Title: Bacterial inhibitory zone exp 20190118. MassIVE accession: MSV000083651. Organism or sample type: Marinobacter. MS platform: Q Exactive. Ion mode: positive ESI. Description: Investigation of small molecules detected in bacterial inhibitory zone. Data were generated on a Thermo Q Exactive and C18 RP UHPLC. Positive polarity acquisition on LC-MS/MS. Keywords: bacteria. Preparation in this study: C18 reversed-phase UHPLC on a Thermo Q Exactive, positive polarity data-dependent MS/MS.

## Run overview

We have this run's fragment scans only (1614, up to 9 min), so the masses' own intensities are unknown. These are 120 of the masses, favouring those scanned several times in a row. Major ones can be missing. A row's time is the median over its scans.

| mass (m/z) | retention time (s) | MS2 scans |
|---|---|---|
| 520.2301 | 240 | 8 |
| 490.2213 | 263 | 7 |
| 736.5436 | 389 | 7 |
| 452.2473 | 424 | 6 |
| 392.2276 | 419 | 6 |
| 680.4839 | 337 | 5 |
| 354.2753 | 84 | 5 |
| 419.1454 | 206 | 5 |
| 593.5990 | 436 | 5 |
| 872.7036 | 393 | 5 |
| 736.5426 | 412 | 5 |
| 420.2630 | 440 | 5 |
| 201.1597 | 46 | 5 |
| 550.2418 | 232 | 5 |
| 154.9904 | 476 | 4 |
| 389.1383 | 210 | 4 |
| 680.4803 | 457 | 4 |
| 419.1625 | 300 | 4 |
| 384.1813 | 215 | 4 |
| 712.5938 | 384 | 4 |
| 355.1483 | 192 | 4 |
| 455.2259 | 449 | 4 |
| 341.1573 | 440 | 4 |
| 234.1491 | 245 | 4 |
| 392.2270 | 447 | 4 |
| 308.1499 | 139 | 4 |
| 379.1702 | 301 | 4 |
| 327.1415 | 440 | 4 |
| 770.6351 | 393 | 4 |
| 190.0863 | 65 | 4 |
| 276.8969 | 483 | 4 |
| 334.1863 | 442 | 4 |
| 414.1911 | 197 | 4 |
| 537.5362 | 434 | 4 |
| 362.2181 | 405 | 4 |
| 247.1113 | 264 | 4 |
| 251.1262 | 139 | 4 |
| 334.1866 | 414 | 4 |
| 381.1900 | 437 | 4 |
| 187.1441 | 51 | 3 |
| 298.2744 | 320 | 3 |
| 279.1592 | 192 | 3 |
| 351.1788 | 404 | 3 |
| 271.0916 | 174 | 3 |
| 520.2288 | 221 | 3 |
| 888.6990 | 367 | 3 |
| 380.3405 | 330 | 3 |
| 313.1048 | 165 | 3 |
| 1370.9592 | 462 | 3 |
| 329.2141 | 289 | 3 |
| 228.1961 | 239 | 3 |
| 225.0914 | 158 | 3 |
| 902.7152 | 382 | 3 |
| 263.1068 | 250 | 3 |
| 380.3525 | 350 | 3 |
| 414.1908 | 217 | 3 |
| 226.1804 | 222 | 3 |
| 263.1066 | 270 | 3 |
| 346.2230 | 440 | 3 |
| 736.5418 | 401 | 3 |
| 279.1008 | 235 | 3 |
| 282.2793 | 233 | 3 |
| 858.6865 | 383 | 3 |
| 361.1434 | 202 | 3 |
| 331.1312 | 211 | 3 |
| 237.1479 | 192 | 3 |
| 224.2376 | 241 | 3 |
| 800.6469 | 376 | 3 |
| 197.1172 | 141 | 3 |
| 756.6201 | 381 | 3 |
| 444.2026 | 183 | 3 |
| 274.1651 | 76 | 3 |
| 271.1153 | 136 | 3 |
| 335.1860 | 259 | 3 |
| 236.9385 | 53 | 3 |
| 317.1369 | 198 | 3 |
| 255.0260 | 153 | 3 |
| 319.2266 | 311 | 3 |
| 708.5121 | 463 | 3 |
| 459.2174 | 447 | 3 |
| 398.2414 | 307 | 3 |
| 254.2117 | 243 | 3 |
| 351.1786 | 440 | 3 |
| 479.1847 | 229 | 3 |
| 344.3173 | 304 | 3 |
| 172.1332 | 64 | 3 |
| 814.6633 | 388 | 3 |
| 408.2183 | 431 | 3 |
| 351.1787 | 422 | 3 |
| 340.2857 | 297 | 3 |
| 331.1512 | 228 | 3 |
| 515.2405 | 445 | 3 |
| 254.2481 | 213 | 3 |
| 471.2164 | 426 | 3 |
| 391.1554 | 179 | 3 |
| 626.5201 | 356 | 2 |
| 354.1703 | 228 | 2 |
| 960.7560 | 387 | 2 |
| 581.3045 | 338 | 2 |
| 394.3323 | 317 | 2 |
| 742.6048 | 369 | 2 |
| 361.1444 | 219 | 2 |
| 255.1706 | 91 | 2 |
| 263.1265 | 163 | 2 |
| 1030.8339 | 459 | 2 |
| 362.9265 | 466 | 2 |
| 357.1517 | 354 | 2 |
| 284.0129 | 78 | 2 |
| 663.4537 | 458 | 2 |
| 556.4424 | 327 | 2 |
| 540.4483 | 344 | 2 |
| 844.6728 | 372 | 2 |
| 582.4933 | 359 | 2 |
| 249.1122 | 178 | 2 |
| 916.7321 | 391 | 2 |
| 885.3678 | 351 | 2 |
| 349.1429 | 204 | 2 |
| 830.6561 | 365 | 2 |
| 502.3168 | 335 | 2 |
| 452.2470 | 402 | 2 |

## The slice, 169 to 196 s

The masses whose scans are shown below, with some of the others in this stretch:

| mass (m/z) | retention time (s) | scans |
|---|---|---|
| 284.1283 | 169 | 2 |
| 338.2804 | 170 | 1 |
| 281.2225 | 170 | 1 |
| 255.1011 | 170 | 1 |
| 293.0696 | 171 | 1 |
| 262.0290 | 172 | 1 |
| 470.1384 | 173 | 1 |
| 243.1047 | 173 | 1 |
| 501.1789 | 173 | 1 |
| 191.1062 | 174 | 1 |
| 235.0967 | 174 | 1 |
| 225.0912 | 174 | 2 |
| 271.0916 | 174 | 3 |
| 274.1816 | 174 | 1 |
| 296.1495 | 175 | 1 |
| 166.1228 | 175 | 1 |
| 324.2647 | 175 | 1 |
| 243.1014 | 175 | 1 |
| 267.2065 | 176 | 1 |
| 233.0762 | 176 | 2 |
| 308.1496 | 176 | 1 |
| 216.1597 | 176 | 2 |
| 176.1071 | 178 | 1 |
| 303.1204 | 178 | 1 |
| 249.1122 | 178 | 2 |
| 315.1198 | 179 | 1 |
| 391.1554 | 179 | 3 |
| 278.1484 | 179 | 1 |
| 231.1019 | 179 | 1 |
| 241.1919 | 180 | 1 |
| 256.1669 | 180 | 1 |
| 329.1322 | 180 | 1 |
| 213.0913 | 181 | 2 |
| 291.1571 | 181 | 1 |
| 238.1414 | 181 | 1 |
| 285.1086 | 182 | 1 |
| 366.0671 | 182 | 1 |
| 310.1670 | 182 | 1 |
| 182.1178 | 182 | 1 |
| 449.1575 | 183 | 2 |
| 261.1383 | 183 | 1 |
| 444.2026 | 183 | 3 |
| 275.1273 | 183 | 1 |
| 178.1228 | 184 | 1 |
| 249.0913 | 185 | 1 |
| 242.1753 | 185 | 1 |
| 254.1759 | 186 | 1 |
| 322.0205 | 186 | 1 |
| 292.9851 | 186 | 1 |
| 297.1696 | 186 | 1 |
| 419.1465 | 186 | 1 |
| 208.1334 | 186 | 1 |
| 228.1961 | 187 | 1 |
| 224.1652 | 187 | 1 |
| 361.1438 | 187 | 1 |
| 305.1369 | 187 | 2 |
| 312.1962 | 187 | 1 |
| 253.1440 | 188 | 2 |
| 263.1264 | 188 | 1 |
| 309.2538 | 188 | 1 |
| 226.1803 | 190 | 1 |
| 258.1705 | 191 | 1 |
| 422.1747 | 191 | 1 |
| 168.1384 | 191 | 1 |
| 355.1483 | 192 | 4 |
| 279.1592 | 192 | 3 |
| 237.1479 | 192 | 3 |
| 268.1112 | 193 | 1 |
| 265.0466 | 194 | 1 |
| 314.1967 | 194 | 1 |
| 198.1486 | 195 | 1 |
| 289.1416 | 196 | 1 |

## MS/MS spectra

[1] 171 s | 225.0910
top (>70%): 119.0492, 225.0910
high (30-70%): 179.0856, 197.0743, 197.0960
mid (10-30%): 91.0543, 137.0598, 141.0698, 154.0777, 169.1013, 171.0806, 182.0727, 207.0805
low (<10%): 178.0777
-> Fragments: 197.0960 C14H13O+, 179.0856 C14H11+, 137.0598 C8H9O2+, 119.0492 C8H7O+. Composition C15H13O2+; not identified further.

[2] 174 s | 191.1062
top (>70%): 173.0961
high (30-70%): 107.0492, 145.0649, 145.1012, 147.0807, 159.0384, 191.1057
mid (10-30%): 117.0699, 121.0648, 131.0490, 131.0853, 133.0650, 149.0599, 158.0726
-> Peaks explained: 173.0961 C12H13O+, 107.0492 C7H7O+. Composition C12H15O2+; not identified further.

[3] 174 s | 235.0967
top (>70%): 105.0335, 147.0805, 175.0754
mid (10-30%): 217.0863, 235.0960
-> Composition C13H15O4+; not identified further.

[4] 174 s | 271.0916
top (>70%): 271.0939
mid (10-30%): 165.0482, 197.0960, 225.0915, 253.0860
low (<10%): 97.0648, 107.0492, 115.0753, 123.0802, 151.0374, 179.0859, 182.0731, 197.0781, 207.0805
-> Fragment formulas: 197.0960 C14H13O+, 179.0859 C14H11+, 151.0374 C6H8NaO3+, 115.0753 C6H11O2+, 107.0492 C7H7O+, 97.0648 C6H9O+. Ion C14H16NaO4+, likely [M+Na]+ of C14H16O4; structure open.

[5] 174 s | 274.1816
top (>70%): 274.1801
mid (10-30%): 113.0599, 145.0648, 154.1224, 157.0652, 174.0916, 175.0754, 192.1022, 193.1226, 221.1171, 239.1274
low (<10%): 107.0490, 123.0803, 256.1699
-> Neutral losses: H2O to 256.1699. Peaks explained: 193.1226 C12H17O2+, 192.1022 C11H14NO2+, 175.0754 C11H11O2+, 174.0916 C11H12NO+, 154.1224 C9H16NO+, 145.0648 C10H9O+. Ion C17H24NO2+, likely [M+H]+ of C17H23NO2; structure open.

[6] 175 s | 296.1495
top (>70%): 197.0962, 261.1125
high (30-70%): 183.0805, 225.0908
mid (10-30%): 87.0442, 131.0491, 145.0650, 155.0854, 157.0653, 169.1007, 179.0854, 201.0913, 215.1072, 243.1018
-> Ion C15H22NO5+, likely [M+NH4]+ of C15H18O5; structure open.

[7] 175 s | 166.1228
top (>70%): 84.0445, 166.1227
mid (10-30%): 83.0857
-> Composition C10H16NO+; not identified further.

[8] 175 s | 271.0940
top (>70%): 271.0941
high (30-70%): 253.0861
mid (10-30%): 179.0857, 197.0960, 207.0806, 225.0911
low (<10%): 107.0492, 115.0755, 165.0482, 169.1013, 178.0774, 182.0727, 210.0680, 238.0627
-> Assigned product ions: 197.0960 C14H13O+, 179.0857 C14H11+, 169.1013 C13H13+, 115.0755 C6H11O2+, 107.0492 C7H7O+. Ion C14H16NaO4+, likely [M+Na]+ of C14H16O4; structure open.

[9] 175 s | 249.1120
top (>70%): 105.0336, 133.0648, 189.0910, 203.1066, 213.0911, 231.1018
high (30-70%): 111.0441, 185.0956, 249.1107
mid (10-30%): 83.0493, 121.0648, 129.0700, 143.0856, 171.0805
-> Ion C14H17O4+, likely [M+H]+ of C14H16O4; structure open.

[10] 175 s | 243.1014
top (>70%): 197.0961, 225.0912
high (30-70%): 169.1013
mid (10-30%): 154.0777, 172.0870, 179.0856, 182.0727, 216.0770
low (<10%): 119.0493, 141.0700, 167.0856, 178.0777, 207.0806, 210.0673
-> Comes out with scan 6, and the two masses fit one molecule, C15H18O5, as [M+NH4]+ there and [M+H-2H2O]+ here. The ion is then C15H15O3+.

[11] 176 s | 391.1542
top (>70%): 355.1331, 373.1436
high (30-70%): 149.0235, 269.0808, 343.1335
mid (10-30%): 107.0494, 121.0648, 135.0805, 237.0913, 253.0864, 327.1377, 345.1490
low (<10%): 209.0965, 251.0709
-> Peaks explained: 373.1436 C24H21O4+, 355.1331 C24H19O3+, 149.0235 C8H5O3+. Ion C24H23O5+, likely [M+H]+ of C24H22O5; structure open.

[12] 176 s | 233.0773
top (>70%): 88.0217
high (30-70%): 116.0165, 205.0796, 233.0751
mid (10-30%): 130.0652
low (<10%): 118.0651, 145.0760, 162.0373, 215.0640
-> Unassigned.

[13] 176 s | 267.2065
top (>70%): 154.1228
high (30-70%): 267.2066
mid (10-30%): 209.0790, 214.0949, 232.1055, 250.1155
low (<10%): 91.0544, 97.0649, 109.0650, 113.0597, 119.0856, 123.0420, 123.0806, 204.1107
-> Ion C15H27N2O2+, likely [M+H]+ of C15H26N2O2; structure open.

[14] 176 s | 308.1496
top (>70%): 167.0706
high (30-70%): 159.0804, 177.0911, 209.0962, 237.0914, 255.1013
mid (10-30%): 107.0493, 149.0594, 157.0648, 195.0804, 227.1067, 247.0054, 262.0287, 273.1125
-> Ion C16H22NO5+, likely [M+NH4]+ of C16H18O5; structure open.

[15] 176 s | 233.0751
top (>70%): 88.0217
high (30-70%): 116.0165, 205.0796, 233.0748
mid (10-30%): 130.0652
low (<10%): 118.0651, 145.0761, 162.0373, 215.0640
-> Ion C12H13N2OS+, likely [M+H]+ of C12H12N2OS; structure open.
Candidates for C12H12N2OS [M+H]+, with the chance of each:
  O=C1NCCSC1c1c[nH]c2ccccc12 (in silico): 0.08
  O=C1SCCNC1c1c[nH]c2ccccc12 (in silico): 0.05
  O=CN1CCSC1c1c[nH]c2ccccc12 (in silico): 0.04
  none of these: 0.83

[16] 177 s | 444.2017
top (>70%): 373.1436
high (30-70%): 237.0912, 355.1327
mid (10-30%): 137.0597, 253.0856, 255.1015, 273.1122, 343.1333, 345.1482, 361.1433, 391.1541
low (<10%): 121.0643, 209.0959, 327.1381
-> Fragment formulas: 373.1436 C24H21O4+, 355.1327 C24H19O3+. [M+NH4]+ of C24H26O7; a weak lead is OCc1cc(CO)c(O)c(Cc2cc(CO)c(O)c(Cc3cccc(CO)c3O)c2)c1 or something close to it. Class: Benzene and substituted derivatives.

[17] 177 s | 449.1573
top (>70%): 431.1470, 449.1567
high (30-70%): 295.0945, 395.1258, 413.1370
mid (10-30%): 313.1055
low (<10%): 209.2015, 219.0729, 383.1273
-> Comes out with scan 16, and the two masses fit one molecule, C24H26O7, as [M+NH4]+ there and [M+Na]+ here. That would make the ion C24H26NaO7+.
Candidates for C24H26O7 [M+Na]+, with the chance of each:
  OCc1cccc(COCc2cc(Cc3cccc(CO)c3O)cc(CO)c2O)c1O: 0.39
  none of these: 0.61

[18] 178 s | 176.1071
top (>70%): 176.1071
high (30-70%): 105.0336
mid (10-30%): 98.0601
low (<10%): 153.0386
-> Neutral losses: C6H6 to 98.0601. Assigned ions: 105.0336 C7H5O+, 98.0601 C5H8NO+. Best ion formula, uncertain: C11H14NO+.

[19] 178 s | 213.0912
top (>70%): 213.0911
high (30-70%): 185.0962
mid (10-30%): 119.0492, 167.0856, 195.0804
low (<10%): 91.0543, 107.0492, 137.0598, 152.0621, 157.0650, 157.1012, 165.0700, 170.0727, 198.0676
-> Composition C14H13O2+; not identified further.

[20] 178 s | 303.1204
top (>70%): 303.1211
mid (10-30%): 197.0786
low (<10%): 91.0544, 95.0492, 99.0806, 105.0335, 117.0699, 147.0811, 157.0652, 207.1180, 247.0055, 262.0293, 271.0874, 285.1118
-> Assigned product ions: 285.1118 C15H18NaO4+, 197.0786 C8H14NaO4+, 117.0699 C9H9+, 105.0335 C7H5O+. Best ion formula, uncertain: C15H20NaO5+.

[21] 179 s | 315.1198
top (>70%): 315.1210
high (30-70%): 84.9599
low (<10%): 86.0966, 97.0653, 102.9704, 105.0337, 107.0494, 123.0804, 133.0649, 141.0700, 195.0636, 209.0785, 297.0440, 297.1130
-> Best ion formula, uncertain: C16H20NaO5+. Another ion of the same compound would help confirm this.

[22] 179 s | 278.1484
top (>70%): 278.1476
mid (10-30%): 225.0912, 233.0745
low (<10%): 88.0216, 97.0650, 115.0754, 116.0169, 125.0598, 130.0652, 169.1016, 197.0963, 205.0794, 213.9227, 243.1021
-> Composition C12H21N3NaO3+; not identified further. Another ion of the same compound would help confirm this.

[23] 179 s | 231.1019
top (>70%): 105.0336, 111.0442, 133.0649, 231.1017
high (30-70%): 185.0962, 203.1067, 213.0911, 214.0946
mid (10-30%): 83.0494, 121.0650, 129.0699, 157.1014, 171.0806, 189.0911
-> Appears at about the same time as scan 9, and together they fit one molecule, C14H16O4, as [M+H]+ there and [M+H-H2O]+ here. The ion is then C14H15O3+.

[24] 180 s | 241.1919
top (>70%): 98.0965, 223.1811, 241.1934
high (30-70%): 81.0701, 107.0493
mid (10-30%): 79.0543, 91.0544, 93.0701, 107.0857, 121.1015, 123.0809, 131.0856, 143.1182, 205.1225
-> Neutral losses: H2O to 223.1811. Ranked ion formulas (unconfirmed): C13H25N2O2+, score 0.85. Under C13H25N2O2+: assigned ions: 223.1811 C13H23N2O+, 98.0965 C6H12N+.

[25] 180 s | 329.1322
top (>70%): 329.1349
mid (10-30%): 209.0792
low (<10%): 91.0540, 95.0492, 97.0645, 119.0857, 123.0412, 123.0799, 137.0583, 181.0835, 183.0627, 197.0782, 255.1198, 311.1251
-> Ranked ion formulas (unconfirmed): C12H22N2NaO7+, score 0.62. Top candidate: [M+Na]+ of C12H22N2O7. Under C12H22N2NaO7+: peaks explained: 209.0792 C9H14NaO4+, 123.0799 C8H11O+, 97.0645 C6H9O+, 95.0492 C6H7O+.

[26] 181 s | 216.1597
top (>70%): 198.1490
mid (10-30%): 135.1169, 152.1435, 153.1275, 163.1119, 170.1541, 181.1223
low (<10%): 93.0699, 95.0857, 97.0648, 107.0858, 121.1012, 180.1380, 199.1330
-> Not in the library, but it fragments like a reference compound (CCCC(C)CC(CN)CC(=O)O) offset by +27.9949 = +CO. 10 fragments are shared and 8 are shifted. So [M+H]+ of C11H21NO3. The link is tentative.

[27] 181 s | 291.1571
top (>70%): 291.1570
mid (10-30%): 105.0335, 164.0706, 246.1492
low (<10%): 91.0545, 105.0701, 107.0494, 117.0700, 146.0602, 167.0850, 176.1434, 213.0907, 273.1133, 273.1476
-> Neutral losses: H2O to 273.1476. Best ion formula, uncertain: C15H24NaO4+. A better scan would help confirm this.

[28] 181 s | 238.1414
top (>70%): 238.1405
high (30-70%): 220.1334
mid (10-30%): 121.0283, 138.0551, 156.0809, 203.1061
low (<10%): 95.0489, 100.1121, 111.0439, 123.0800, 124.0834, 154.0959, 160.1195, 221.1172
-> Composition C11H21NNaO3+; not identified further. Another ion of the same compound would help confirm this.

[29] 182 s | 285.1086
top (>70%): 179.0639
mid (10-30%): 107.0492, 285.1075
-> Best ion formula, uncertain: C15H18NaO4+. Another ion of the same compound would help confirm this. Some main peaks are unassigned, so the spectrum may be mixed.

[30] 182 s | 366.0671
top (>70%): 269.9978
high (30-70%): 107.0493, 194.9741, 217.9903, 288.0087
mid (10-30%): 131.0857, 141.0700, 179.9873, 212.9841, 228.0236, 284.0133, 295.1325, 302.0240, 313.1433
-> Small ions: 141.0700 C11H9+, 131.0857 C10H11+.

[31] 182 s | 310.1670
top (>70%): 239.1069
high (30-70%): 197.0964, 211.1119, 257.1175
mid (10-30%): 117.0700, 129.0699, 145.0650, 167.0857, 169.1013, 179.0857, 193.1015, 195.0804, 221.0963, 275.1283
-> Ion C16H24NO5+, likely [M+NH4]+ of C16H20O5; structure open.

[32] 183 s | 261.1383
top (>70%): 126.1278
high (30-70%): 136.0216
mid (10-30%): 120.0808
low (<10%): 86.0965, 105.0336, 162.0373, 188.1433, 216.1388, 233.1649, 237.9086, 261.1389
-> Small ions: 126.1278 C8H16N+, 86.0965 C5H12N+.

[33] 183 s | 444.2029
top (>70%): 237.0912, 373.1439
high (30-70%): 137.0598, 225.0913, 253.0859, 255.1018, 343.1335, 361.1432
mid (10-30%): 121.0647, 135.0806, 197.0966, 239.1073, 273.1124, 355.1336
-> [M+NH4]+ of C24H26O7; a weak lead is OCc1cc(CO)c(O)c(Cc2cc(CO)c(O)c(Cc3cccc(CO)c3O)c2)c1 or something close to it. Class: Benzene and substituted derivatives.

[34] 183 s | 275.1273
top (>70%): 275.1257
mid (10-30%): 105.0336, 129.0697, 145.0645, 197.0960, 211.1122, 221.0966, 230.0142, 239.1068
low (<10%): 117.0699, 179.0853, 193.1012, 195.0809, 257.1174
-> Composition C16H19O4+; not identified further.

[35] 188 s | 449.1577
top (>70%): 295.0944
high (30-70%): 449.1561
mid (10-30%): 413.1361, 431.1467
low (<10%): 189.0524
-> Appears at about the same time as scan 16, and together they fit one molecule, C24H26O7, as [M+NH4]+ there and [M+Na]+ here. That would make the ion C24H26NaO7+.
Candidates for C24H26O7 [M+Na]+, with the chance of each:
  OCc1cccc(COCc2cc(Cc3cccc(CO)c3O)cc(CO)c2O)c1O: 0.25
  none of these: 0.75

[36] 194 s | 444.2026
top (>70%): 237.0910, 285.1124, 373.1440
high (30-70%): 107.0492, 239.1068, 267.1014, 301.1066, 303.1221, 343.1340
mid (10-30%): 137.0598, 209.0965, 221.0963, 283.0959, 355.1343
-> [M+NH4]+ of C24H26O7; a weak lead is OCc1cc(CO)c(O)c(Cc2cc(CO)c(O)c(Cc3cccc(CO)c3O)c2)c1 or something close to it.

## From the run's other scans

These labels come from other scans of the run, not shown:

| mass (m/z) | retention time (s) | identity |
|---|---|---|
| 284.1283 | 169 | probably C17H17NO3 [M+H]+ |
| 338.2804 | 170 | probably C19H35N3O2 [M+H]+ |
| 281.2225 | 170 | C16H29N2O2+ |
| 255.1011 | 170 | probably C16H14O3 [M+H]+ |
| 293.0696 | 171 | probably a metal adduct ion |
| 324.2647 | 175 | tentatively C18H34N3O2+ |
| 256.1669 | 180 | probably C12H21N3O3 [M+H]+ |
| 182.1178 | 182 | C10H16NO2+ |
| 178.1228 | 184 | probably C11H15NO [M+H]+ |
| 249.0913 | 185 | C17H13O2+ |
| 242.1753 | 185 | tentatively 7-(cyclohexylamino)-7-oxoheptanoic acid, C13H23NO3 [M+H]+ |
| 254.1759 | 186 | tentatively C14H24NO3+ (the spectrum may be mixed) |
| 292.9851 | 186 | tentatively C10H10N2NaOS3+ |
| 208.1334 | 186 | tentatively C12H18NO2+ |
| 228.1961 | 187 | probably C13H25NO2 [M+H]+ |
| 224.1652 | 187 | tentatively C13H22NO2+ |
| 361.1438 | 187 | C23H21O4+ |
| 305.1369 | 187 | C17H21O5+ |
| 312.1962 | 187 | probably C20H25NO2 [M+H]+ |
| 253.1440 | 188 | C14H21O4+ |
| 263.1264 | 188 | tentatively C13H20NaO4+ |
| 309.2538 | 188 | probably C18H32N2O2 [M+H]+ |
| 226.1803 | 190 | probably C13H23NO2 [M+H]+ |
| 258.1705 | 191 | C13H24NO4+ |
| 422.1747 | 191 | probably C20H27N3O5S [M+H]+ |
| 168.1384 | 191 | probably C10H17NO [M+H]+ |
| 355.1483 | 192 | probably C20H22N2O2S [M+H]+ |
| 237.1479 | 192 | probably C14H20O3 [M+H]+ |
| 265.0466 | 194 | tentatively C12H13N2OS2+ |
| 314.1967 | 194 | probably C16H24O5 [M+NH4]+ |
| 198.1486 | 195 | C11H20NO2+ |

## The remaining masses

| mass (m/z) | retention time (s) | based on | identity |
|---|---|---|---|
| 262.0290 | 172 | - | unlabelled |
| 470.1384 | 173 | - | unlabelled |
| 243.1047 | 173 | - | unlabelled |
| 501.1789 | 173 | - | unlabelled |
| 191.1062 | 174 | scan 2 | C12H15O2+ |
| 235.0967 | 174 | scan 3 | C13H15O4+ |
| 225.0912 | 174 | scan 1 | C15H13O2+ |
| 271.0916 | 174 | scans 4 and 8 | probably C14H16O4 [M+Na]+ |
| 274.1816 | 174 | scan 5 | probably C17H23NO2 [M+H]+ |
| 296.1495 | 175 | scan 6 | probably C15H18O5 [M+NH4]+ |
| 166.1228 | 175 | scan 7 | C10H16NO+ |
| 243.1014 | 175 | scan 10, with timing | probably [M+H-2H2O]+ of the molecule that gives 296.1495 (C15H18O5) |
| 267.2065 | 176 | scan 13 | probably C15H26N2O2 [M+H]+ |
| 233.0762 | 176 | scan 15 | probably C12H12N2OS [M+H]+ |
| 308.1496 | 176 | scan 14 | probably C16H18O5 [M+NH4]+ |
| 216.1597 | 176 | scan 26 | probably C11H21NO3 [M+H]+ |
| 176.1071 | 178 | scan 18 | tentatively C11H14NO+ |
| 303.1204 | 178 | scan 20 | tentatively C15H20NaO5+ |
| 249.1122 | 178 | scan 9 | probably C14H16O4 [M+H]+ |
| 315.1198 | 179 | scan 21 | tentatively C16H20NaO5+ |
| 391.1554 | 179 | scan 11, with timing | probably [M+H-2H2O]+ of the molecule that gives 444.2026 (C24H26O7) |
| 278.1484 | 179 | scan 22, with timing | probably [M+Na]+ of the molecule that gives 256.1669 (C12H21N3O3) |
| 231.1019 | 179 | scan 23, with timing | probably [M+H-H2O]+ of the molecule that gives 249.1122 (C14H16O4) |
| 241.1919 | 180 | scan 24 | unlabelled |
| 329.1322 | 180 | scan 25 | unlabelled |
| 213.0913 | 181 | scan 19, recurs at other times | C14H13O2+ (perhaps background, or a peak's tail) |
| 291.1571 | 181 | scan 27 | tentatively C15H24NaO4+ |
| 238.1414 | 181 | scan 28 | probably C11H21NNaO3+ |
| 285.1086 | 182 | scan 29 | tentatively C15H18NaO4+ (the spectrum may be mixed) |
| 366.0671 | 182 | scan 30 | unlabelled |
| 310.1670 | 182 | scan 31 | probably C16H20O5 [M+NH4]+ |
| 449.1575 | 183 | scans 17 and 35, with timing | probably [M+Na]+ of the molecule that gives 444.2026 (C24H26O7) |
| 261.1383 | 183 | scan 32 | unlabelled |
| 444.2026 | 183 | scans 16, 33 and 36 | tentatively OCc1cc(CO)c(O)c(Cc2cc(CO)c(O)c(Cc3cccc(CO)c3O)c2)c1 or an isomer, C24H26O7 [M+NH4]+ |
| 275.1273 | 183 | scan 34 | C16H19O4+ |
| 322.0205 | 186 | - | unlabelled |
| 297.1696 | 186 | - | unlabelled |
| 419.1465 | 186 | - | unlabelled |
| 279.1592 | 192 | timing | probably [M+H-H2O]+ of the molecule that gives 314.1967 (C16H24O5) |
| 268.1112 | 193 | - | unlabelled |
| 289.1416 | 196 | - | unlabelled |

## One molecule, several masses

- At 175 s, 2 masses probably come from one molecule, C15H18O5: 296.1495 [M+NH4]+ and 243.1014 [M+H-2H2O]+.
- At 178 s, 2 masses probably come from one molecule, C14H16O4: 249.1122 [M+H]+ and 231.1019 [M+H-H2O]+.
- At 180 s, 2 masses probably come from one molecule, C12H21N3O3: 256.1669 [M+H]+ and 278.1484 [M+Na]+.
- At 183 s, 3 masses probably come from one molecule, tentatively OCc1cc(CO)c(O)c(Cc2cc(CO)c(O)c(Cc3cccc(CO)c3O)c2)c1 or an isomer (C24H26O7): 444.2026 [M+NH4]+, 449.1575 [M+Na]+ and 391.1554 [M+H-2H2O]+.
- At 194 s, 2 masses probably come from one molecule, C16H24O5: 314.1967 [M+NH4]+ and 279.1592 [M+H-H2O]+.